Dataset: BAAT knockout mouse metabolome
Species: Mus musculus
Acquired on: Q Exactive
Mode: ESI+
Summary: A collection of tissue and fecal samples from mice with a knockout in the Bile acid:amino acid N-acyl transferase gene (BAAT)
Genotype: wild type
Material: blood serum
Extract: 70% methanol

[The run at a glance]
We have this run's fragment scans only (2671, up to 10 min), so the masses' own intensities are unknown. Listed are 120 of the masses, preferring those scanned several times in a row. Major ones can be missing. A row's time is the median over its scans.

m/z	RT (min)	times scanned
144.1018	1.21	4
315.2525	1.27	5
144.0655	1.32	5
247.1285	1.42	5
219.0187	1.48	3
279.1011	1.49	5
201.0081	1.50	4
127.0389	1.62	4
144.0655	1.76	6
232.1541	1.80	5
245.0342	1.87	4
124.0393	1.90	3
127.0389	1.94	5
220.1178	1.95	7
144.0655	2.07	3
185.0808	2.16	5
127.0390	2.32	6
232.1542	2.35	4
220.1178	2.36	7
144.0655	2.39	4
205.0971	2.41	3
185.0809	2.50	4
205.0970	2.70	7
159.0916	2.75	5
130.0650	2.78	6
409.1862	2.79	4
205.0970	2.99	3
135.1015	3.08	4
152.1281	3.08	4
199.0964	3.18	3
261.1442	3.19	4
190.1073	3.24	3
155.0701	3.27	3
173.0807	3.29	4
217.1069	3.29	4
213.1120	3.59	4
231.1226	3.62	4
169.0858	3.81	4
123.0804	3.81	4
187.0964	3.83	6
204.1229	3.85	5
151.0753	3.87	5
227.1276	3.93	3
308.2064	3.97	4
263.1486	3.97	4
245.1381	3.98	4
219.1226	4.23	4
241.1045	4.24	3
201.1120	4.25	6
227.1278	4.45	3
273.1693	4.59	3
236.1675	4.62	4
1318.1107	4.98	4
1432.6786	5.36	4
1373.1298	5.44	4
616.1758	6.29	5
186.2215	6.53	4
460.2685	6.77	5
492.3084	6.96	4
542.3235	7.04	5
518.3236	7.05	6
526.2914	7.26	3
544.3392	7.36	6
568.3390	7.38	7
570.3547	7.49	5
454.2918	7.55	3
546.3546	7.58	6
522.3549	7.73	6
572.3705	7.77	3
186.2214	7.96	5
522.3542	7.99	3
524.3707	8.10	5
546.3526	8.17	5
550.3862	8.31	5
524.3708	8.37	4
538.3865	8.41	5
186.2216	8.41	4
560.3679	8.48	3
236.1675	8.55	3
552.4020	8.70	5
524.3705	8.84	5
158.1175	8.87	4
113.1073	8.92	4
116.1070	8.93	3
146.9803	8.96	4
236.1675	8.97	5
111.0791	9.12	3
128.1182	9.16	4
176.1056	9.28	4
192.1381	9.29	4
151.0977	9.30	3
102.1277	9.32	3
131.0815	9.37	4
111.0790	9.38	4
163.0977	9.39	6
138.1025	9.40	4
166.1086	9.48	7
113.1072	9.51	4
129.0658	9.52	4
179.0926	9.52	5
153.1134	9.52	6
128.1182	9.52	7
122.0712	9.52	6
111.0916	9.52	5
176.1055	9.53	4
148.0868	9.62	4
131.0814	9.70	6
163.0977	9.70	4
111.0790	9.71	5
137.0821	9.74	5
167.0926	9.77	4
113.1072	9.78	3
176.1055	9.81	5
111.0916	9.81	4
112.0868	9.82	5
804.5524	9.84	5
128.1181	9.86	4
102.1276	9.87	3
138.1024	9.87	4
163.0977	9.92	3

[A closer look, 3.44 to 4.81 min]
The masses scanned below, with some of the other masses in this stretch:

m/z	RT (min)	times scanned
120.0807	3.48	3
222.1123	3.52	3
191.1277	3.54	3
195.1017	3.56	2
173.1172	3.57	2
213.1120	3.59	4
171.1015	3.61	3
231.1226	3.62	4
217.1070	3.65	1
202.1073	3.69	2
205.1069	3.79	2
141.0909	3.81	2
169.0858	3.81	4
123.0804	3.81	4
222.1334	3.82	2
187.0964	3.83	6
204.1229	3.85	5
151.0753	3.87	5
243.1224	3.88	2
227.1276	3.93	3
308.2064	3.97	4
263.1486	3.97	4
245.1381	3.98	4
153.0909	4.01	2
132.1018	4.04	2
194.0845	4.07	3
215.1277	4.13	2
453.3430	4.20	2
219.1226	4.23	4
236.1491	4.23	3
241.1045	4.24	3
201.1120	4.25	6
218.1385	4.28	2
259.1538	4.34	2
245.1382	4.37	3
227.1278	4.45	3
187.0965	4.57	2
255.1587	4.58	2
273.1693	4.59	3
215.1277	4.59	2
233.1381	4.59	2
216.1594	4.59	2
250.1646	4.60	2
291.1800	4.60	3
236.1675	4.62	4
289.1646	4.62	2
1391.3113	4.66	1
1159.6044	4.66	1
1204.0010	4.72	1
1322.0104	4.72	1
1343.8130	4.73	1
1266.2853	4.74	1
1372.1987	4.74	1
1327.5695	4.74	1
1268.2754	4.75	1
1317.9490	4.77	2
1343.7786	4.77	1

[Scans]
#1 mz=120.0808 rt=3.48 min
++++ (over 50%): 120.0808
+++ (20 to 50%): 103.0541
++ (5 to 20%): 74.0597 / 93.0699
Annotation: The ion is C8H10N+. (p = 1.00).
Peaks:
120.0808 C8H10N+ precursor
103.0541 C8H7+ (loss of NH3)
93.0699 C7H9+ (loss of HCN)

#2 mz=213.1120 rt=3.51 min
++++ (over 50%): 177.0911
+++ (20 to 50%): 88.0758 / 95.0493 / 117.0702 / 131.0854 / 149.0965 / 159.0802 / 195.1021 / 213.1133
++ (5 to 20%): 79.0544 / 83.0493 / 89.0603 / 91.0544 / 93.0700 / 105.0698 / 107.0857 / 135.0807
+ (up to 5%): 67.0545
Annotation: The ion is C11H17O4+. (p = 1.00).
Peaks:
213.1133 C11H17O4+ precursor
195.1021 C11H15O3+ (loss of H2O)
177.0911 C11H13O2+ (loss of 2 H2O)
159.0802 C11H11O+ (loss of 3 H2O)
149.0965 C10H13O+ (loss of CH2O2 + H2O)
135.0807 C9H11O+ (loss of C2H6O3)
131.0854 C10H11+
117.0702 C9H9+
107.0857 C8H11+
105.0698 C8H9+
95.0493 C6H7O+
93.0700 C7H9+
91.0544 C7H7+
89.0603 C4H9O2+
83.0493 C5H7O+
79.0544 C6H7+
67.0545 C5H7+

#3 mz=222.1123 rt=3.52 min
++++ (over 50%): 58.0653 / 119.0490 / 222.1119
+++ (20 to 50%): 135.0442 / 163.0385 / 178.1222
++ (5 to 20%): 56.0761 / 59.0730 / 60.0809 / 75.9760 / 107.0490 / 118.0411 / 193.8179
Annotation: The ion is C12H16NO3+. (p = 1.00).
Peaks:
222.1119 C12H16NO3+ precursor
178.1222 C11H16NO+ (loss of CO2)
163.0385 C9H7O3+ (loss of C3H9N)
135.0442 C8H7O2+ (loss of C4H9NO)
119.0490 C8H7O+
118.0411 C8H6O+•
107.0490 C7H7O+
60.0809 C3H10N+
58.0653 C3H8N+

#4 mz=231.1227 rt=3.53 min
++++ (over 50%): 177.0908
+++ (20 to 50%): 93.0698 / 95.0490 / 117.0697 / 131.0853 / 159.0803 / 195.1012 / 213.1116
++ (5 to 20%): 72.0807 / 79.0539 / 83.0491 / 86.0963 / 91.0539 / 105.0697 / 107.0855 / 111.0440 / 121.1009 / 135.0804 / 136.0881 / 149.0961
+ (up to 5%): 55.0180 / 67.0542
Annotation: C11H19O5+; most likely C11H18O5 as [M+H]+. No structure assigned. (p = 0.96).
Peaks:
213.1116 C11H17O4+ (loss of H2O)
195.1012 C11H15O3+ (loss of 2 H2O)
177.0908 C11H13O2+ (loss of 3 H2O)
159.0803 C11H11O+
149.0961 C10H13O+
135.0804 C9H11O+
131.0853 C10H11+
121.1009 C9H13+
117.0697 C9H9+
111.0440 C6H7O2+
107.0855 C8H11+
105.0697 C8H9+
95.0490 C6H7O+
93.0698 C7H9+
91.0539 C7H7+
83.0491 C5H7O+
79.0539 C6H7+
67.0542 C5H7+
55.0180 C3H3O+

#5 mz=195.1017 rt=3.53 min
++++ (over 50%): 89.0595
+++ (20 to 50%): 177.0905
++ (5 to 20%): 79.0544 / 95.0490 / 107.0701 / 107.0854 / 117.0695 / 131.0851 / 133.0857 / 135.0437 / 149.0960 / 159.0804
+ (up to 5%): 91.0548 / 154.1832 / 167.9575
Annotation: Comes out with scan 4, and together they fit one molecule, C11H18O5, as [M+H]+ there and [M+H-2H2O]+ here. So this ion is probably C11H15O3+.
Peaks:
177.0905 C11H13O2+ (loss of H2O)
159.0804 C11H11O+ (loss of 2 H2O)
149.0960 C10H13O+ (loss of CH2O2)
135.0437 C8H7O2+ (loss of C3H8O)
131.0851 C10H11+ (loss of CH2O2 + H2O)
117.0695 C9H9+ (loss of C2H6O3)
107.0854 C8H11+ (loss of C3H4O3)
107.0701 C4H11O3+ (loss of C7H4)
95.0490 C6H7O+
91.0548 C7H7+
79.0544 C6H7+

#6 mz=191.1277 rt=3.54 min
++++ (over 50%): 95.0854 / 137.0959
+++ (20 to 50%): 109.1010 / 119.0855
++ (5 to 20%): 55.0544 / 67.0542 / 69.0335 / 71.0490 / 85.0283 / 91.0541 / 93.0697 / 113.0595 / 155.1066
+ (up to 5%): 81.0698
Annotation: C9H19O4+; most likely C9H18O4 as [M+H]+. No structure assigned. (p = 0.93).
Peaks:
155.1066 C9H15O2+ (loss of 2 H2O)
137.0959 C9H13O+ (loss of 3 H2O)
119.0855 C9H11+
113.0595 C6H9O2+
109.1010 C8H13+
95.0854 C7H11+
93.0697 C7H9+
91.0541 C7H7+
85.0283 C4H5O2+
81.0698 C6H9+
71.0490 C4H7O+
69.0335 C4H5O+
67.0542 C5H7+
55.0544 C4H7+

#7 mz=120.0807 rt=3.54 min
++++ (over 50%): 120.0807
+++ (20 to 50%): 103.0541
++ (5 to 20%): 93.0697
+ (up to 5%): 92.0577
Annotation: The ion is C8H10N+. (p = 0.99).
Peaks:
120.0807 C8H10N+ precursor
103.0541 C8H7+ (loss of NH3)
93.0697 C7H9+ (loss of HCN)

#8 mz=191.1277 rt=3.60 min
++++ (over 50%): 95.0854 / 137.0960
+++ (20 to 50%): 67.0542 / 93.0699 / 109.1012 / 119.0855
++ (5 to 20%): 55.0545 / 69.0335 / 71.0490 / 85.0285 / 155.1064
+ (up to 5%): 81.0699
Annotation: C9H19O4+; most likely C9H18O4 as [M+H]+. No structure assigned. (p = 0.93).
Peaks:
155.1064 C9H15O2+ (loss of 2 H2O)
137.0960 C9H13O+ (loss of 3 H2O)
119.0855 C9H11+
109.1012 C8H13+
95.0854 C7H11+
93.0699 C7H9+
85.0285 C4H5O2+
81.0699 C6H9+
71.0490 C4H7O+
69.0335 C4H5O+
67.0542 C5H7+
55.0545 C4H7+

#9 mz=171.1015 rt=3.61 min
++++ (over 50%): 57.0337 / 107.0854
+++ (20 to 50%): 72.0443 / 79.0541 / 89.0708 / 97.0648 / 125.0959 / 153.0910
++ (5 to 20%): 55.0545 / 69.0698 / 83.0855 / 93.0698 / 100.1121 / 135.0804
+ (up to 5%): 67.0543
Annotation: The ion is C9H15O3+. (p = 1.00).
Peaks:
153.0910 C9H13O2+ (loss of H2O)
135.0804 C9H11O+ (loss of 2 H2O)
125.0959 C8H13O+ (loss of CH2O2)
107.0854 C8H11+ (loss of CH2O2 + H2O)
97.0648 C6H9O+ (loss of C3H6O2)
93.0698 C7H9+ (loss of C2H6O3)
83.0855 C6H11+ (loss of C3H4O3)
79.0541 C6H7+ (loss of C3H8O3)
69.0698 C5H9+
67.0543 C5H7+
57.0337 C3H5O+
55.0545 C4H7+

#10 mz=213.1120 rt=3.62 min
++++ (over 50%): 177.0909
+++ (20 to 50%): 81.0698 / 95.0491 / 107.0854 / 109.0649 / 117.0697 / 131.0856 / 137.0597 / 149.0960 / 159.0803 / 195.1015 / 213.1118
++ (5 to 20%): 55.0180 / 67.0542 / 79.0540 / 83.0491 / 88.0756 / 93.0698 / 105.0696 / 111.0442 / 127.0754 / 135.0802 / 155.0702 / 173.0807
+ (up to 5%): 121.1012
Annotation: Comes out with scan 4, and the two masses fit one molecule, C11H18O5, as [M+H]+ there and [M+H-H2O]+ here. That would make the ion C11H17O4+.
Peaks:
213.1118 C11H17O4+ precursor
195.1015 C11H15O3+ (loss of H2O)
177.0909 C11H13O2+ (loss of 2 H2O)
173.0807 C8H13O4+ (loss of C3H4)
159.0803 C11H11O+ (loss of 3 H2O)
155.0702 C8H11O3+ (loss of C3H6O)
149.0960 C10H13O+ (loss of CH2O2 + H2O)
137.0597 C8H9O2+ (loss of C3H8O2)
135.0802 C9H11O+ (loss of C2H6O3)
131.0856 C10H11+
127.0754 C7H11O2+ (loss of C4H6O2)
121.1012 C9H13+ (loss of C2H4O4)
117.0697 C9H9+
111.0442 C6H7O2+
109.0649 C7H9O+
107.0854 C8H11+
105.0696 C8H9+
95.0491 C6H7O+
93.0698 C7H9+
83.0491 C5H7O+
81.0698 C6H9+
79.0540 C6H7+
67.0542 C5H7+
55.0180 C3H3O+

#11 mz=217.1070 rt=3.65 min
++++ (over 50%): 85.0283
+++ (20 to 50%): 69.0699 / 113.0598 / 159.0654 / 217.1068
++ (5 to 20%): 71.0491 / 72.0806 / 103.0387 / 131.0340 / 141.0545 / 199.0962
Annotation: Tentative composition C10H17O5+. (p = 0.62).
Peaks:
217.1068 C10H17O5+ precursor
199.0962 C10H15O4+ (loss of H2O)
159.0654 C7H11O4+ (loss of C3H6O)
141.0545 C7H9O3+ (loss of C3H8O2)
131.0340 C5H7O4+ (loss of C5H10O)
113.0598 C6H9O2+
103.0387 C4H7O3+
85.0283 C4H5O2+
71.0491 C4H7O+
69.0699 C5H9+
Ranked candidates for C10H16O5 [M+H]+:
CC1(C)OCC(C(O)C2CCC(=O)O2)O1 (10%)
CC1C(=O)OC(C2COC(C)(C)O2)C1O (4%)
none of these (86%)

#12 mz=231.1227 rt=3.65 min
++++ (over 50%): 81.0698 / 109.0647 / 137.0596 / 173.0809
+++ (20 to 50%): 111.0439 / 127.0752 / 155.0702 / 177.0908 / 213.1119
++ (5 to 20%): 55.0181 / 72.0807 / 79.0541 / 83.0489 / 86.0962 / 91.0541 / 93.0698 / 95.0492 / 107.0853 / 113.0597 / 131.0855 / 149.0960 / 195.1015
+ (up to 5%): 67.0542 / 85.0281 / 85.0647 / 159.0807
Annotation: Tentative composition C11H19O5+. (p = 0.82).
Peaks:
213.1119 C11H17O4+ (loss of H2O)
195.1015 C11H15O3+ (loss of 2 H2O)
177.0908 C11H13O2+ (loss of 3 H2O)
173.0809 C8H13O4+ (loss of C3H6O)
159.0807 C11H11O+
155.0702 C8H11O3+ (loss of C3H8O2)
149.0960 C10H13O+
137.0596 C8H9O2+
131.0855 C10H11+
127.0752 C7H11O2+
113.0597 C6H9O2+
111.0439 C6H7O2+
109.0647 C7H9O+
107.0853 C8H11+
95.0492 C6H7O+
93.0698 C7H9+
91.0541 C7H7+
85.0647 C5H9O+
85.0281 C4H5O2+
83.0489 C5H7O+
81.0698 C6H9+
79.0541 C6H7+
67.0542 C5H7+
55.0181 C3H3O+

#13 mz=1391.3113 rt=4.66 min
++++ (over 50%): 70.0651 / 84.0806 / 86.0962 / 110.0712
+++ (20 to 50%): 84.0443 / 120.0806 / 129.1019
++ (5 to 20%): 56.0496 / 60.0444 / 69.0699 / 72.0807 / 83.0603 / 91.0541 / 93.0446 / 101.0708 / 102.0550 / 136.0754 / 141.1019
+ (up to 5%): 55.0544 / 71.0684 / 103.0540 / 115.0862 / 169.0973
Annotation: Small ions: 141.1019 C7H13N2O+, 136.0754 C8H10NO+, 129.1019 C6H13N2O+, 120.0806 C8H10N+, 110.0712 C5H8N3+, 102.0550 C4H8NO2+, 101.0708 C4H9N2O+, 93.0446 C5H5N2+, 91.0541 C7H7+, 86.0962 C5H12N+, 84.0806 C5H10N+, 84.0443 C4H6NO+, 83.0603 C4H7N2+, 72.0807 C4H10N+, 70.0651 C4H8N+, 69.0699 C5H9+, 60.0444 C2H6NO+, 56.0496 C3H6N+. Often a marker: 136.0754 (tyrosine immonium), 120.0806 (phenylalanine immonium), 110.0712 (histidine immonium); isomers are possible. No formula scored well. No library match.

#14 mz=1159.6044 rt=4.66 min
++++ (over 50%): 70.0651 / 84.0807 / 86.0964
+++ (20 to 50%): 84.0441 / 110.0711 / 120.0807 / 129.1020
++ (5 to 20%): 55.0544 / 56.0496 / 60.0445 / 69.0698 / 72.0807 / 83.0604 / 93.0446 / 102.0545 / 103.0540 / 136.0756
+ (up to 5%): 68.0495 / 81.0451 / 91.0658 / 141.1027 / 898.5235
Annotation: Small ions: 136.0756 C8H10NO+, 129.1020 C6H13N2O+, 120.0807 C8H10N+, 110.0711 C5H8N3+, 103.0540 C8H7+, 102.0545 C4H8NO2+, 93.0446 C5H5N2+, 86.0964 C5H12N+, 84.0807 C5H10N+, 84.0441 C4H6NO+, 83.0604 C4H7N2+, 72.0807 C4H10N+, 70.0651 C4H8N+, 69.0698 C5H9+, 60.0445 C2H6NO+, 56.0496 C3H6N+, 55.0544 C4H7+. Often a marker: 120.0807 (phenylalanine immonium), 110.0711 (histidine immonium), 86.0964 (leucine or isoleucine immonium); isomers are possible. No formula scored well. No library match.

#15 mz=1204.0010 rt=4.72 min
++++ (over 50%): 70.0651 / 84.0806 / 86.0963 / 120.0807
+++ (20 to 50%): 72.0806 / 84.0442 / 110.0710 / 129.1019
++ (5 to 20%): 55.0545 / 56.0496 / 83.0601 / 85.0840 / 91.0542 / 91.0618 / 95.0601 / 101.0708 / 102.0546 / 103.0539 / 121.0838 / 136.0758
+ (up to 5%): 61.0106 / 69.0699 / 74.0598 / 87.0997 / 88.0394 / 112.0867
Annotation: Small ions: 136.0758 C8H10NO+, 129.1019 C6H13N2O+, 120.0807 C8H10N+, 110.0710 C5H8N3+, 103.0539 C8H7+, 102.0546 C4H8NO2+, 101.0708 C4H9N2O+, 95.0601 C5H7N2+, 91.0542 C7H7+, 86.0963 C5H12N+, 84.0806 C5H10N+, 84.0442 C4H6NO+, 83.0601 C4H7N2+, 72.0806 C4H10N+, 70.0651 C4H8N+, 56.0496 C3H6N+, 55.0545 C4H7+. Often a marker: 120.0807 (phenylalanine immonium), 110.0710 (histidine immonium), 86.0963 (leucine or isoleucine immonium); isomers are possible. No formula scored well. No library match.

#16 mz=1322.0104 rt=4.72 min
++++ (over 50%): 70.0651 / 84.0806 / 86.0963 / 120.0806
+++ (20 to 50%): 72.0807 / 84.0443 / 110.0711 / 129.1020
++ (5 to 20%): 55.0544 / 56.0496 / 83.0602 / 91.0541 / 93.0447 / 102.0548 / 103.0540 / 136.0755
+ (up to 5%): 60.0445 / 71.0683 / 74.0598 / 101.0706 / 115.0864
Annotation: Small ions: 136.0755 C8H10NO+, 129.1020 C6H13N2O+, 120.0806 C8H10N+, 110.0711 C5H8N3+, 103.0540 C8H7+, 102.0548 C4H8NO2+, 93.0447 C5H5N2+, 91.0541 C7H7+, 86.0963 C5H12N+, 84.0806 C5H10N+, 84.0443 C4H6NO+, 83.0602 C4H7N2+, 72.0807 C4H10N+, 70.0651 C4H8N+, 56.0496 C3H6N+, 55.0544 C4H7+. Often a marker: 136.0755 (tyrosine immonium), 120.0806 (phenylalanine immonium), 110.0711 (histidine immonium); isomers are possible. No formula scored well. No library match.

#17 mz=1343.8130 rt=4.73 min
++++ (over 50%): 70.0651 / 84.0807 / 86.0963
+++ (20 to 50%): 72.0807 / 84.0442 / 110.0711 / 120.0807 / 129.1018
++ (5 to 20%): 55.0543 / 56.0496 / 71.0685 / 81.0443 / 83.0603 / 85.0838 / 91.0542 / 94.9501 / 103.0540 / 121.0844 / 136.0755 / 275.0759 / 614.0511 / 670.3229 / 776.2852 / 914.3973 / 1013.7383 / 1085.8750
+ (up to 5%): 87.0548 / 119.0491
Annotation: Small ions: 136.0755 C8H10NO+, 129.1018 C6H13N2O+, 120.0807 C8H10N+, 110.0711 C5H8N3+, 103.0540 C8H7+, 91.0542 C7H7+, 86.0963 C5H12N+, 84.0807 C5H10N+, 84.0442 C4H6NO+, 83.0603 C4H7N2+, 81.0443 C4H5N2+, 72.0807 C4H10N+, 70.0651 C4H8N+, 56.0496 C3H6N+, 55.0543 C4H7+. Often a marker: 120.0807 (phenylalanine immonium), 110.0711 (histidine immonium), 86.0963 (leucine or isoleucine immonium); isomers are possible. No formula scored well. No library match.

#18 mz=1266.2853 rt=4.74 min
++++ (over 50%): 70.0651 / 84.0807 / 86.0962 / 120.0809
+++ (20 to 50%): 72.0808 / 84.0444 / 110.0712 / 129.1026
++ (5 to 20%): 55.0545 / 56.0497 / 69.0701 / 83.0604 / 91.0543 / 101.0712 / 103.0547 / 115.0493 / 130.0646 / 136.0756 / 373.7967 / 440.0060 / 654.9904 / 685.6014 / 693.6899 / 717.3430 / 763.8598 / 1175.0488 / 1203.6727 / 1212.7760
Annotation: Small ions: 136.0756 C8H10NO+, 130.0646 C9H8N+, 129.1026 C6H13N2O+, 120.0809 C8H10N+, 110.0712 C5H8N3+, 101.0712 C4H9N2O+, 91.0543 C7H7+, 86.0962 C5H12N+, 84.0807 C5H10N+, 84.0444 C4H6NO+, 83.0604 C4H7N2+, 72.0808 C4H10N+, 70.0651 C4H8N+, 69.0701 C5H9+, 56.0497 C3H6N+, 55.0545 C4H7+. Often a marker: 136.0756 (tyrosine immonium), 120.0809 (phenylalanine immonium), 110.0712 (histidine immonium); isomers are possible. No formula scored well. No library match.

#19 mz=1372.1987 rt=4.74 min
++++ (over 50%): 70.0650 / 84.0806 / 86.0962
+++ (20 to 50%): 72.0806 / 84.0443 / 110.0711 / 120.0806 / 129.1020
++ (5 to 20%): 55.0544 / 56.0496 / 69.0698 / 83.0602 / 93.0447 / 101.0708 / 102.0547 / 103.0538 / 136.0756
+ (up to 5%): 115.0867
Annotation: Small ions: 136.0756 C8H10NO+, 129.1020 C6H13N2O+, 120.0806 C8H10N+, 110.0711 C5H8N3+, 103.0538 C8H7+, 102.0547 C4H8NO2+, 101.0708 C4H9N2O+, 93.0447 C5H5N2+, 86.0962 C5H12N+, 84.0806 C5H10N+, 84.0443 C4H6NO+, 83.0602 C4H7N2+, 72.0806 C4H10N+, 70.0650 C4H8N+, 69.0698 C5H9+, 56.0496 C3H6N+, 55.0544 C4H7+. Often a marker: 136.0756 (tyrosine immonium), 120.0806 (phenylalanine immonium), 110.0711 (histidine immonium); isomers are possible. No formula scored well. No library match.

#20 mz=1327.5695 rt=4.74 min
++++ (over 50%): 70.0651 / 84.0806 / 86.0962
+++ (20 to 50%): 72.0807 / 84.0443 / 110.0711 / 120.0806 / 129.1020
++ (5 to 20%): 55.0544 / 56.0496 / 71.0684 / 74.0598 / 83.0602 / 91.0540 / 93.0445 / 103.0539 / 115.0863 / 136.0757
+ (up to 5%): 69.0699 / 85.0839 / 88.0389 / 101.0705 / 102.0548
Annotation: Small ions: 136.0757 C8H10NO+, 129.1020 C6H13N2O+, 120.0806 C8H10N+, 115.0863 C5H11N2O+, 110.0711 C5H8N3+, 103.0539 C8H7+, 93.0445 C5H5N2+, 91.0540 C7H7+, 86.0962 C5H12N+, 84.0806 C5H10N+, 84.0443 C4H6NO+, 83.0602 C4H7N2+, 74.0598 C3H8NO+, 72.0807 C4H10N+, 70.0651 C4H8N+, 56.0496 C3H6N+, 55.0544 C4H7+. Often a marker: 120.0806 (phenylalanine immonium), 110.0711 (histidine immonium), 86.0962 (leucine or isoleucine immonium); isomers are possible. No formula scored well. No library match.

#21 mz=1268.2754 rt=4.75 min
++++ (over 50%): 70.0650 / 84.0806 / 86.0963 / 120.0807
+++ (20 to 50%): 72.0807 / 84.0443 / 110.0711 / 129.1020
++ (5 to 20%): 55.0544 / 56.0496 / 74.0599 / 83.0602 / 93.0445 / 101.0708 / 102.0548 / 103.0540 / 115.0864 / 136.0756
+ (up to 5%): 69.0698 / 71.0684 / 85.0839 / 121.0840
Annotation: Small ions: 136.0756 C8H10NO+, 129.1020 C6H13N2O+, 120.0807 C8H10N+, 115.0864 C5H11N2O+, 110.0711 C5H8N3+, 103.0540 C8H7+, 102.0548 C4H8NO2+, 101.0708 C4H9N2O+, 93.0445 C5H5N2+, 86.0963 C5H12N+, 84.0806 C5H10N+, 84.0443 C4H6NO+, 83.0602 C4H7N2+, 74.0599 C3H8NO+, 72.0807 C4H10N+, 70.0650 C4H8N+, 56.0496 C3H6N+, 55.0544 C4H7+. Often a marker: 136.0756 (tyrosine immonium), 120.0807 (phenylalanine immonium), 110.0711 (histidine immonium); isomers are possible. No formula scored well. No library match.

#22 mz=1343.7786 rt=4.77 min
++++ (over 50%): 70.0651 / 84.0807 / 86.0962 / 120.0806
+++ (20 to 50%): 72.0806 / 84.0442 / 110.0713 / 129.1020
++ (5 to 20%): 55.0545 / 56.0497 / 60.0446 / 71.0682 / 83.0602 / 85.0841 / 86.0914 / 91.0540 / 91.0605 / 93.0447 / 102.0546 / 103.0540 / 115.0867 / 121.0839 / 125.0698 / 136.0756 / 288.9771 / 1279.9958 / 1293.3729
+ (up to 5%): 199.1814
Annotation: C60H107N14O20+; most likely C30H53N7O10 as [2M+H]+. No structure assigned. This ion alone may not settle the call. (p = 0.90).
Peaks:
136.0756 C8H10NO+
129.1020 C6H13N2O+
120.0806 C8H10N+
115.0867 C5H11N2O+
110.0713 C5H8N3+
103.0540 C8H7+
102.0546 C4H8NO2+
93.0447 C5H5N2+
91.0540 C7H7+
86.0962 C5H12N+
84.0807 C5H10N+
84.0442 C4H6NO+
83.0602 C4H7N2+
72.0806 C4H10N+
70.0651 C4H8N+
60.0446 C2H6NO+
56.0497 C3H6N+
55.0545 C4H7+

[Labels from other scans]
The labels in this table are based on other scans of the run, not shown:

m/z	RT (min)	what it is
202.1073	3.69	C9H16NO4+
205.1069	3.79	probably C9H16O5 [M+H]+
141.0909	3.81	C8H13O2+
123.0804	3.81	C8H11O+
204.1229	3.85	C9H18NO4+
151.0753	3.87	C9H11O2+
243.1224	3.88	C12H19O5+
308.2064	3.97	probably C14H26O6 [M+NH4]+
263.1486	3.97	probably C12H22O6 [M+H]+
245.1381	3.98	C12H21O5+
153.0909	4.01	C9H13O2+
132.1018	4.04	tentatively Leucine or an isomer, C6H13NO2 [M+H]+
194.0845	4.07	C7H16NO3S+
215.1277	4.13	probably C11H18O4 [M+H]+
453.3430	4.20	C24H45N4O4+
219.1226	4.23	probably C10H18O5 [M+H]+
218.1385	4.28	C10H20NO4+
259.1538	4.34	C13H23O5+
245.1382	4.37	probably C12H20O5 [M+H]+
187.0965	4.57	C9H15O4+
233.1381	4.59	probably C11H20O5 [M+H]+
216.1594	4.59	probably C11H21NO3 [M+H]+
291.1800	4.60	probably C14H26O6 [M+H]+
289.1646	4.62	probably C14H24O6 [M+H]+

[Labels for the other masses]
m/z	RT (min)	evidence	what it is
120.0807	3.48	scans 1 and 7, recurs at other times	C8H10N+ (perhaps background, or a peak's tail)
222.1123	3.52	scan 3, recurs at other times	C12H16NO3+ (perhaps background, or a peak's tail)
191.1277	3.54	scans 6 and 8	probably C9H18O4 [M+H]+
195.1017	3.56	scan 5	C11H15O3+
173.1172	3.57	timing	probably [M+H-H2O]+ of the molecule that gives 191.1277 (C9H18O4)
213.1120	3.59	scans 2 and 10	C11H17O4+
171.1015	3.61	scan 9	C9H15O3+
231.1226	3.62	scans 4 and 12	probably C11H18O5 [M+H]+
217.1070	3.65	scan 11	tentatively C10H17O5+
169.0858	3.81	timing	probably [M+H-2H2O]+ of the molecule that gives 205.1069 (C9H16O5)
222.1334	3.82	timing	probably [M+NH4]+ of the molecule that gives 205.1069 (C9H16O5)
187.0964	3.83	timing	probably [M+H-H2O]+ of the molecule that gives 205.1069 (C9H16O5)
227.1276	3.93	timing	probably [M+H-2H2O]+ of the molecule that gives 263.1486 (C12H22O6)
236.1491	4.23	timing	probably [M+NH4]+ of the molecule that gives 219.1226 (C10H18O5)
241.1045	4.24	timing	probably [M+Na]+ of the molecule that gives 219.1226 (C10H18O5)
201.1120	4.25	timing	probably [M+H-H2O]+ of the molecule that gives 219.1226 (C10H18O5)
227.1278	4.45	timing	probably [M+H-H2O]+ of the molecule that gives 245.1382 (C12H20O5)
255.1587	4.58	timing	probably [M+H-2H2O]+ of the molecule that gives 291.1800 (C14H26O6)
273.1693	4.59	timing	probably [M+H-H2O]+ of the molecule that gives 291.1800 (C14H26O6)
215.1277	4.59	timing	probably [M+H-H2O]+ of the molecule that gives 233.1381 (C11H20O5)
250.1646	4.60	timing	probably [M+NH4]+ of the molecule that gives 233.1381 (C11H20O5)
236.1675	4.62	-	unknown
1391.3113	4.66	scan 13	unknown
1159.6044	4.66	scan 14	unknown
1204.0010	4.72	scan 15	unknown
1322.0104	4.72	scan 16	unknown
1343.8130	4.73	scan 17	unknown
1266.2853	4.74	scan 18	unknown
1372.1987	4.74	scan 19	unknown
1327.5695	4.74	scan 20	unknown
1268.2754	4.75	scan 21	unknown
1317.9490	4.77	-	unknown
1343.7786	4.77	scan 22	probably C30H53N7O10 [2M+H]+

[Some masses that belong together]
- At 3.54 min, 2 masses probably come from one molecule, C9H18O4: 191.1277 [M+H]+ and 173.1172 [M+H-H2O]+.
- At 3.79 min, 4 masses probably come from one molecule, C9H16O5: 205.1069 [M+H]+, 222.1334 [M+NH4]+, 187.0964 [M+H-H2O]+ and 169.0858 [M+H-2H2O]+.
- At 3.97 min, 2 masses probably come from one molecule, C12H22O6: 263.1486 [M+H]+ and 227.1276 [M+H-2H2O]+.
- At 4.23 min, 4 masses probably come from one molecule, C10H18O5: 219.1226 [M+H]+, 241.1045 [M+Na]+, 236.1491 [M+NH4]+ and 201.1120 [M+H-H2O]+.
- At 4.37 min, 2 masses probably come from one molecule, C12H20O5: 245.1382 [M+H]+ and 227.1278 [M+H-H2O]+.
- At 4.59 min, 3 masses probably come from one molecule, C11H20O5: 233.1381 [M+H]+, 250.1646 [M+NH4]+ and 215.1277 [M+H-H2O]+.
- At 4.60 min, 3 masses probably come from one molecule, C14H26O6: 291.1800 [M+H]+, 273.1693 [M+H-H2O]+ and 255.1587 [M+H-2H2O]+.